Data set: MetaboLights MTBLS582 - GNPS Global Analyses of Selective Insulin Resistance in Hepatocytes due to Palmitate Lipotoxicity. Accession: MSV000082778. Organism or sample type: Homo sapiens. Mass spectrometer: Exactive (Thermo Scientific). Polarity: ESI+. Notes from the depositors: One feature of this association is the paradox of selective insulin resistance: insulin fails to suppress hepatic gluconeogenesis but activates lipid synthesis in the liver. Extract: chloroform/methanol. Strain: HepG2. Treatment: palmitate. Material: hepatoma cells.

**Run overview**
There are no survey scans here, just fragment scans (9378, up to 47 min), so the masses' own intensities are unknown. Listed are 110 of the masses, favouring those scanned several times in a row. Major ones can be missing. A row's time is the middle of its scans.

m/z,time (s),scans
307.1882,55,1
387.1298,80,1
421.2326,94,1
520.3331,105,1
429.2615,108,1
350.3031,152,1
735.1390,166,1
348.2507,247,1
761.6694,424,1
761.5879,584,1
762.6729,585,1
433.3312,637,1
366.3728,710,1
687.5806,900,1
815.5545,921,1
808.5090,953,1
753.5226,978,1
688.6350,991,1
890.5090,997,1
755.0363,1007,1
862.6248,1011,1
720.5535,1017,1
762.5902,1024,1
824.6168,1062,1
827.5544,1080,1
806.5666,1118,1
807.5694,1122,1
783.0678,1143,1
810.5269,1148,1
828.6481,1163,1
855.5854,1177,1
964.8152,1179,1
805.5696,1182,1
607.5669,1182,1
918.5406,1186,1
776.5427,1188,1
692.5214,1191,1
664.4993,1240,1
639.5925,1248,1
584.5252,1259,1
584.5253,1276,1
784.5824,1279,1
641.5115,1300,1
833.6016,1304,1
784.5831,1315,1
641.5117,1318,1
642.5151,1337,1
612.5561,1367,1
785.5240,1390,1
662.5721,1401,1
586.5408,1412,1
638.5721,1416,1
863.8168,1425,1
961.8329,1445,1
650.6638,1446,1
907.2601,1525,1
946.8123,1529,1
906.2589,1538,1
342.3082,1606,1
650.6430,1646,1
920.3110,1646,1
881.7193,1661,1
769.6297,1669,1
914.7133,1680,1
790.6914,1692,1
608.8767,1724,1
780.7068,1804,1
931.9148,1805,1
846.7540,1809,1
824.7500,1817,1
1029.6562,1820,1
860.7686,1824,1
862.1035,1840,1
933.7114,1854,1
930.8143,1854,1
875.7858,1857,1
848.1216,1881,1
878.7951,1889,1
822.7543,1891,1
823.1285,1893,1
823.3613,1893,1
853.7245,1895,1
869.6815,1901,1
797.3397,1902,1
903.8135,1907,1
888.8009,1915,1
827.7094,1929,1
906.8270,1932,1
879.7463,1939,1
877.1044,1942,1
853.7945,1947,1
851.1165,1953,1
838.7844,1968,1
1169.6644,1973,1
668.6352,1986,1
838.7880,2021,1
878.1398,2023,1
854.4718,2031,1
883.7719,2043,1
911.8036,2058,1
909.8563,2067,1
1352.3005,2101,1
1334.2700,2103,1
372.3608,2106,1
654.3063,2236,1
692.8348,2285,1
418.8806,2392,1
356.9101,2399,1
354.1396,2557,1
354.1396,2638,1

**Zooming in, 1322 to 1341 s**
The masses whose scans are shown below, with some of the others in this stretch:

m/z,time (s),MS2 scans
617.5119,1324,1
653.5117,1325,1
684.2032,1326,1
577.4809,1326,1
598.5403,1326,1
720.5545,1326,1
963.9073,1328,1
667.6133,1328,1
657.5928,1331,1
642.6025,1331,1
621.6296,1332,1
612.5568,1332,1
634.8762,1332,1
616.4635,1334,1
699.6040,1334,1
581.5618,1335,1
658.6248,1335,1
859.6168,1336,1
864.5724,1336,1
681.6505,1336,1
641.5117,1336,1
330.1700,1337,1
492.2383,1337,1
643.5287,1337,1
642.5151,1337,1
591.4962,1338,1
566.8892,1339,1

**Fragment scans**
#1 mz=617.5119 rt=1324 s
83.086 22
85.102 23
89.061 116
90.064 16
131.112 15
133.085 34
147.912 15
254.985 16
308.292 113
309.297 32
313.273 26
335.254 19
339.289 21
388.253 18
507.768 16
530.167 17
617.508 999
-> Fragments with one fitting formula: 89.061 C4H9O2+, 85.102 C6H13+, 83.086 C6H11+. Possible markers: 89.061 (polyethylene glycol unit).

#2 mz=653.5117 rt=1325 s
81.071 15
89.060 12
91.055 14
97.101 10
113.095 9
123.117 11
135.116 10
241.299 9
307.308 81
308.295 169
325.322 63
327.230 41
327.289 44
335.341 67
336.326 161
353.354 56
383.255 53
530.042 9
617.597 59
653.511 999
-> Tentative composition C40H70NaO5+.

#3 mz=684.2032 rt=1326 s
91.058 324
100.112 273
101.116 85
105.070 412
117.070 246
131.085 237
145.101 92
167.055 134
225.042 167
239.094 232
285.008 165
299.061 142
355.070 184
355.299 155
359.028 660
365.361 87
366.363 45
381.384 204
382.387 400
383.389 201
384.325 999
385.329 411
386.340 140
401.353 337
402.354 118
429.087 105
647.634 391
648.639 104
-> Fragments with one fitting formula: 117.070 C9H9+, 105.070 C8H9+, 100.112 C6H14N+.

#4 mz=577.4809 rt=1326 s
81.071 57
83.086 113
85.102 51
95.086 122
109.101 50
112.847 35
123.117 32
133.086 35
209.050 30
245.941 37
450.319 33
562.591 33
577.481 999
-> Tentative composition C34H66NaO5+.
Peaks: 81.071: C6H9+; 83.086: C6H11+; 85.102: C6H13+; 95.086: C7H11+; 109.101: C8H13+; 123.117: C9H15+; 577.481: C34H66NaO5+ (precursor)

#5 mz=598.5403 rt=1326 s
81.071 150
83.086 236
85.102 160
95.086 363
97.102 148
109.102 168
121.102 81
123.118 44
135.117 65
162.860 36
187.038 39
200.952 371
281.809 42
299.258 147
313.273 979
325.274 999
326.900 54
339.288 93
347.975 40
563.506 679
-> Fragments are those of a diacylglycerol. Mass fits DG 16:0_17:1, C36H68O5, as [M+NH4]+.
Peaks: 81.071: C6H9+; 83.086: C6H11+; 85.102: C6H13+; 95.086: C7H11+; 97.102: C7H13+; 109.102: C8H13+; 121.102: C9H13+; 123.118: C9H15+; 135.117: C10H15+; 325.274: C20H37O3+; 563.506: C36H67O4+ (H2O + NH3 lost)

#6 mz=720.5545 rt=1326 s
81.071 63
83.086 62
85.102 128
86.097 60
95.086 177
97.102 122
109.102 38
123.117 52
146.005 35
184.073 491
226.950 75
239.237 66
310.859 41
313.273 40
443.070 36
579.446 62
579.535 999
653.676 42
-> Composition C39H79NO8P+; not identified further.

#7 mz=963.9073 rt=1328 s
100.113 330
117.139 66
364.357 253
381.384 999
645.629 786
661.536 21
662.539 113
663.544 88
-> Fragments with one fitting formula: 117.139 C6H17N2+, 100.113 C6H14N+.

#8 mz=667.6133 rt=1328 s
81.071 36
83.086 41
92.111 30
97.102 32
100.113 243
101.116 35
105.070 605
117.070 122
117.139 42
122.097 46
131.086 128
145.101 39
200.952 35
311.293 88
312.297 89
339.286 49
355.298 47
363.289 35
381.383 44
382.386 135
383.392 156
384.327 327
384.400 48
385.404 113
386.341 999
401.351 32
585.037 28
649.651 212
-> Fragments with one fitting formula: 131.086 C10H11+, 117.070 C9H9+, 105.070 C8H9+, 100.113 C6H14N+.

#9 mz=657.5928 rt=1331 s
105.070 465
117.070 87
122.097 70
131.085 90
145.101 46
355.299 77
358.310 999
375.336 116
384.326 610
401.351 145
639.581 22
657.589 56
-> Tentative composition C42H77N2O3+.

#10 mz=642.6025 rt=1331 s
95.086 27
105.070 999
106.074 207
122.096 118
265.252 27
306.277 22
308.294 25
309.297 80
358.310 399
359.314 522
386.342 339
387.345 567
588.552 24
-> Fragments with one fitting formula: 122.096 C8H12N+, 105.070 C8H9+.

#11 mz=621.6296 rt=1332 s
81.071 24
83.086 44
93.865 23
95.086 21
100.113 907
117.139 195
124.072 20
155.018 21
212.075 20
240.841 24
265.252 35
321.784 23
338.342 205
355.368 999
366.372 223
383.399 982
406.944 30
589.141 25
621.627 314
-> Likely formula C40H80N2O2 ([M+H]+, ion C40H81N2O2+).

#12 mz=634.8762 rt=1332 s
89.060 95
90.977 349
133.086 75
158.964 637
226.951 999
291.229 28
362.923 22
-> Likely salt cluster ion. Confidence 0.80.

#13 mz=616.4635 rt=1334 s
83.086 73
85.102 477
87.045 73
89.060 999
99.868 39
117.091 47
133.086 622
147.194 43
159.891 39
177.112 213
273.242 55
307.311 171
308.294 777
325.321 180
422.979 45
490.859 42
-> [M+NH4]+ of C30H62O11; a weak lead is CCCCCCCCCCOCCOCCOCCOCCOCCOCCOCCOCCOCCOCCO or something close to it. Confidence 0.52. Likely class: Organooxygen compounds.
Chance of each structure for C30H62O11 [M+NH4]+: CCCCCCCCCCOCCOCCOCCOCCOCCOCCOCCOCCOCCOCCO, p=0.35; other, p=0.65
Peaks: 83.086: C6H11+; 85.102: C6H13+; 87.045: C4H7O2+; 89.060: C4H9O2+; 117.091: C6H13O2+; 133.086: C6H13O3+; 177.112: C8H17O4+

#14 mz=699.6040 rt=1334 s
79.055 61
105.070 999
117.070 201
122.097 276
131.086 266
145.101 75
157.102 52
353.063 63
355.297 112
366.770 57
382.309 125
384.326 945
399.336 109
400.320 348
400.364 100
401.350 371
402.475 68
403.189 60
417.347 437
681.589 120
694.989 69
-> Tentative composition C44H79N2O4+. Confidence 0.64.
Chance of each structure for C44H78N2O4 [M+H]+: CCCCCCC(O)CC=CCCCCCCCC(=O)NCc1cccc(CNC(=O)CCCCCCCCCCC(O)CCCCCC)c1 (in silico), p=0.15; other, p=0.85
Peaks: 79.055: C6H7+; 105.070: C8H9+; 117.070: C9H9+; 122.097: C8H12N+; 131.086: C10H11+; 157.102: C12H13+; 355.297: C20H39N2O3+

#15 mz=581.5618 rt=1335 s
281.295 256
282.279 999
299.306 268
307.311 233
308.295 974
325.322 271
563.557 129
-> Likely formula C36H72N2O3 ([M+H]+, ion C36H73N2O3+).

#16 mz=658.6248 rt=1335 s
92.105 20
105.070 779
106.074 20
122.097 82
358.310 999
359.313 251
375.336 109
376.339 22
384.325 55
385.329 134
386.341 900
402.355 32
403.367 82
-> Fragments with one fitting formula: 122.097 C8H12N+, 105.070 C8H9+.

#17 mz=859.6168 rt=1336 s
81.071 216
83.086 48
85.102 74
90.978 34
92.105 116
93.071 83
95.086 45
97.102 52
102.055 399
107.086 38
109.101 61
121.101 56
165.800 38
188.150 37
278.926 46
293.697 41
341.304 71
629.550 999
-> Tentatively the lipid PS 40:3 (C46H84NO10P, [M+NH4]+). Confidence 0.58.
Peaks: 81.071: C6H9+; 83.086: C6H11+; 85.102: C6H13+; 93.071: C7H9+; 95.086: C7H11+; 97.102: C7H13+; 102.055: C4H8NO2+; 109.101: C8H13+; 121.101: C9H13+; 629.550: C36H73N2O6+

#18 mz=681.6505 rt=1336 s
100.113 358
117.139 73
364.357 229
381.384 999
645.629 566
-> Composition C42H85N2O4+; not identified further.

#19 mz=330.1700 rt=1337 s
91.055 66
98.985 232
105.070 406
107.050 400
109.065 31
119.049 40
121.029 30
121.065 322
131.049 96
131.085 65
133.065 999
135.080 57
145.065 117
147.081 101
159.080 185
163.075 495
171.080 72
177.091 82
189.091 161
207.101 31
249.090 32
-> [M+NH4]+ of C19H20O4; a weak lead is c1cc(OCC2CO2)ccc1Cc1ccc(OCC2CO2)cc1 or something close to it. Confidence 0.57.
Chance of each structure for C19H20O4 [M+NH4]+: c1cc(OCC2CO2)ccc1Cc1ccc(OCC2CO2)cc1, p=0.18; c1ccc(OCC2CO2)c(Cc2ccccc2OCC2CO2)c1, p=0.12; c1ccc(OCC2CO2)c(Cc2ccc(OCC3CO3)cc2)c1, p=0.07; other, p=0.63
Peaks: 91.055: C7H7+; 105.070: C8H9+; 107.050: C7H7O+; 121.065: C8H9O+; 131.049: C9H7O+; 131.085: C10H11+; 133.065: C9H9O+; 145.065: C10H9O+; 147.081: C10H11O+; 159.080: C11H11O+; 163.075: C10H11O2+; 171.080: C12H11O+; 177.091: C11H13O2+; 189.091: C12H13O2+

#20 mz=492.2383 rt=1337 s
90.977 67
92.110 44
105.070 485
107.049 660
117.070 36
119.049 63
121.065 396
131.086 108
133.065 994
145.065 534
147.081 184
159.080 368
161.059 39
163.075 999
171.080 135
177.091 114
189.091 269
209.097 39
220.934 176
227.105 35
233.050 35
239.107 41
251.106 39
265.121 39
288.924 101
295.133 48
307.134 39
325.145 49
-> Likely formula C29H30O6 ([M+NH4]+, ion C29H34NO6+). Confidence 0.99. Likely class: Benzene and substituted derivatives.
Chance of each structure for C29H30O6 [M+NH4]+: c1ccc(OCC2CO2)c(Cc2cccc(Cc3ccccc3OCC3CO3)c2OCC2CO2)c1, p=0.09; CC(c1ccc(OCC2CO2)cc1)(c1ccc(OCC2CO2)cc1)c1ccc(OCC2CO2)cc1, p=0.06; c1cc(OCC2CO2)ccc1Cc1ccc(Cc2ccc(OCC3CO3)cc2)c(OCC2CO2)c1, p=0.04; other, p=0.81
Peaks: 105.070: C8H9+; 107.049: C7H7O+; 119.049: C8H7O+; 121.065: C8H9O+; 131.086: C10H11+; 133.065: C9H9O+; 145.065: C10H9O+; 147.081: C10H11O+; 159.080: C11H11O+; 163.075: C10H11O2+; 171.080: C12H11O+; 177.091: C11H13O2+; 189.091: C12H13O2+; 239.107: C16H15O2+; 295.133: C19H19O3+; 325.145: C20H21O4+

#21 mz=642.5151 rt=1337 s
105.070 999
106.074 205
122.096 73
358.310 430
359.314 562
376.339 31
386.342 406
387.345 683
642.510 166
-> Fragments with one fitting formula: 122.096 C8H12N+, 105.070 C8H9+.

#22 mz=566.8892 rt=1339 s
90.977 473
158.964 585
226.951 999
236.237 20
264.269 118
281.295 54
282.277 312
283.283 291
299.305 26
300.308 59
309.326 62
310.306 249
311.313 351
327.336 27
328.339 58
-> Likely salt cluster ion. Confidence 0.82.

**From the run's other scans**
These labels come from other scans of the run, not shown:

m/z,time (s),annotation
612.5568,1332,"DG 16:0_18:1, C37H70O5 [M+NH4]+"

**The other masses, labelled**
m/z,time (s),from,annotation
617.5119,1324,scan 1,unassigned
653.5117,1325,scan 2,tentatively C40H70NaO5+
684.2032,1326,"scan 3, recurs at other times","unassigned (perhaps background, or a peak's tail)"
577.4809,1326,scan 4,tentatively C34H66NaO5+
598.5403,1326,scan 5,"DG 16:0_17:1, C36H68O5 [M+NH4]+"
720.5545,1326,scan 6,probably C39H79NO8P+
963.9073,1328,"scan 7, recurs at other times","unassigned (perhaps background, or a peak's tail)"
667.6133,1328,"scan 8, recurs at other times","unassigned (perhaps background, or a peak's tail)"
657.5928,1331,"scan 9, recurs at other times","tentatively C42H77N2O3+ (perhaps background, or a peak's tail)"
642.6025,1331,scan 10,unassigned
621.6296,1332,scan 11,probably C40H80N2O2 [M+H]+
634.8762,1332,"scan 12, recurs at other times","probably a salt cluster ion (perhaps background, or a peak's tail)"
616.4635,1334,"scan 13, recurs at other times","tentatively CCCCCCCCCCOCCOCCOCCOCCOCCOCCOCCOCCOCCOCCO or an isomer, C30H62O11 [M+NH4]+, usually a lab contaminant (perhaps background, or a peak's tail)"
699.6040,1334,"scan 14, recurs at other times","tentatively C44H79N2O4+ (perhaps background, or a peak's tail)"
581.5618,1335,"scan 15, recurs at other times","probably C36H72N2O3 [M+H]+ (perhaps background, or a peak's tail)"
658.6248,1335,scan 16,unassigned
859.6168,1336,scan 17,"tentatively PS 40:3, C46H84NO10P [M+NH4]+"
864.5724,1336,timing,probably [M+Na]+ of the molecule that gives 859.6168 (tentatively PS 40:3)
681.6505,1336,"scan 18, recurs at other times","probably C42H85N2O4+ (perhaps background, or a peak's tail)"
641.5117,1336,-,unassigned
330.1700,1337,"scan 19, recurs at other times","tentatively c1cc(OCC2CO2)ccc1Cc1ccc(OCC2CO2)cc1 or an isomer, C19H20O4 [M+NH4]+, usually a lab contaminant (perhaps background, or a peak's tail)"
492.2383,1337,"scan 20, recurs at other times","probably C29H30O6 [M+NH4]+ (perhaps background, or a peak's tail)"
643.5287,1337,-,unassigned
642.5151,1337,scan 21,unassigned
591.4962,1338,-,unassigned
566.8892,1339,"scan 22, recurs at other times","probably a salt cluster ion (perhaps background, or a peak's tail)"

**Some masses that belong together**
- At 1336 s, 2 masses probably come from one molecule, tentatively PS 40:3 (C46H84NO10P): 859.6168 [M+NH4]+ and 864.5724 [M+Na]+.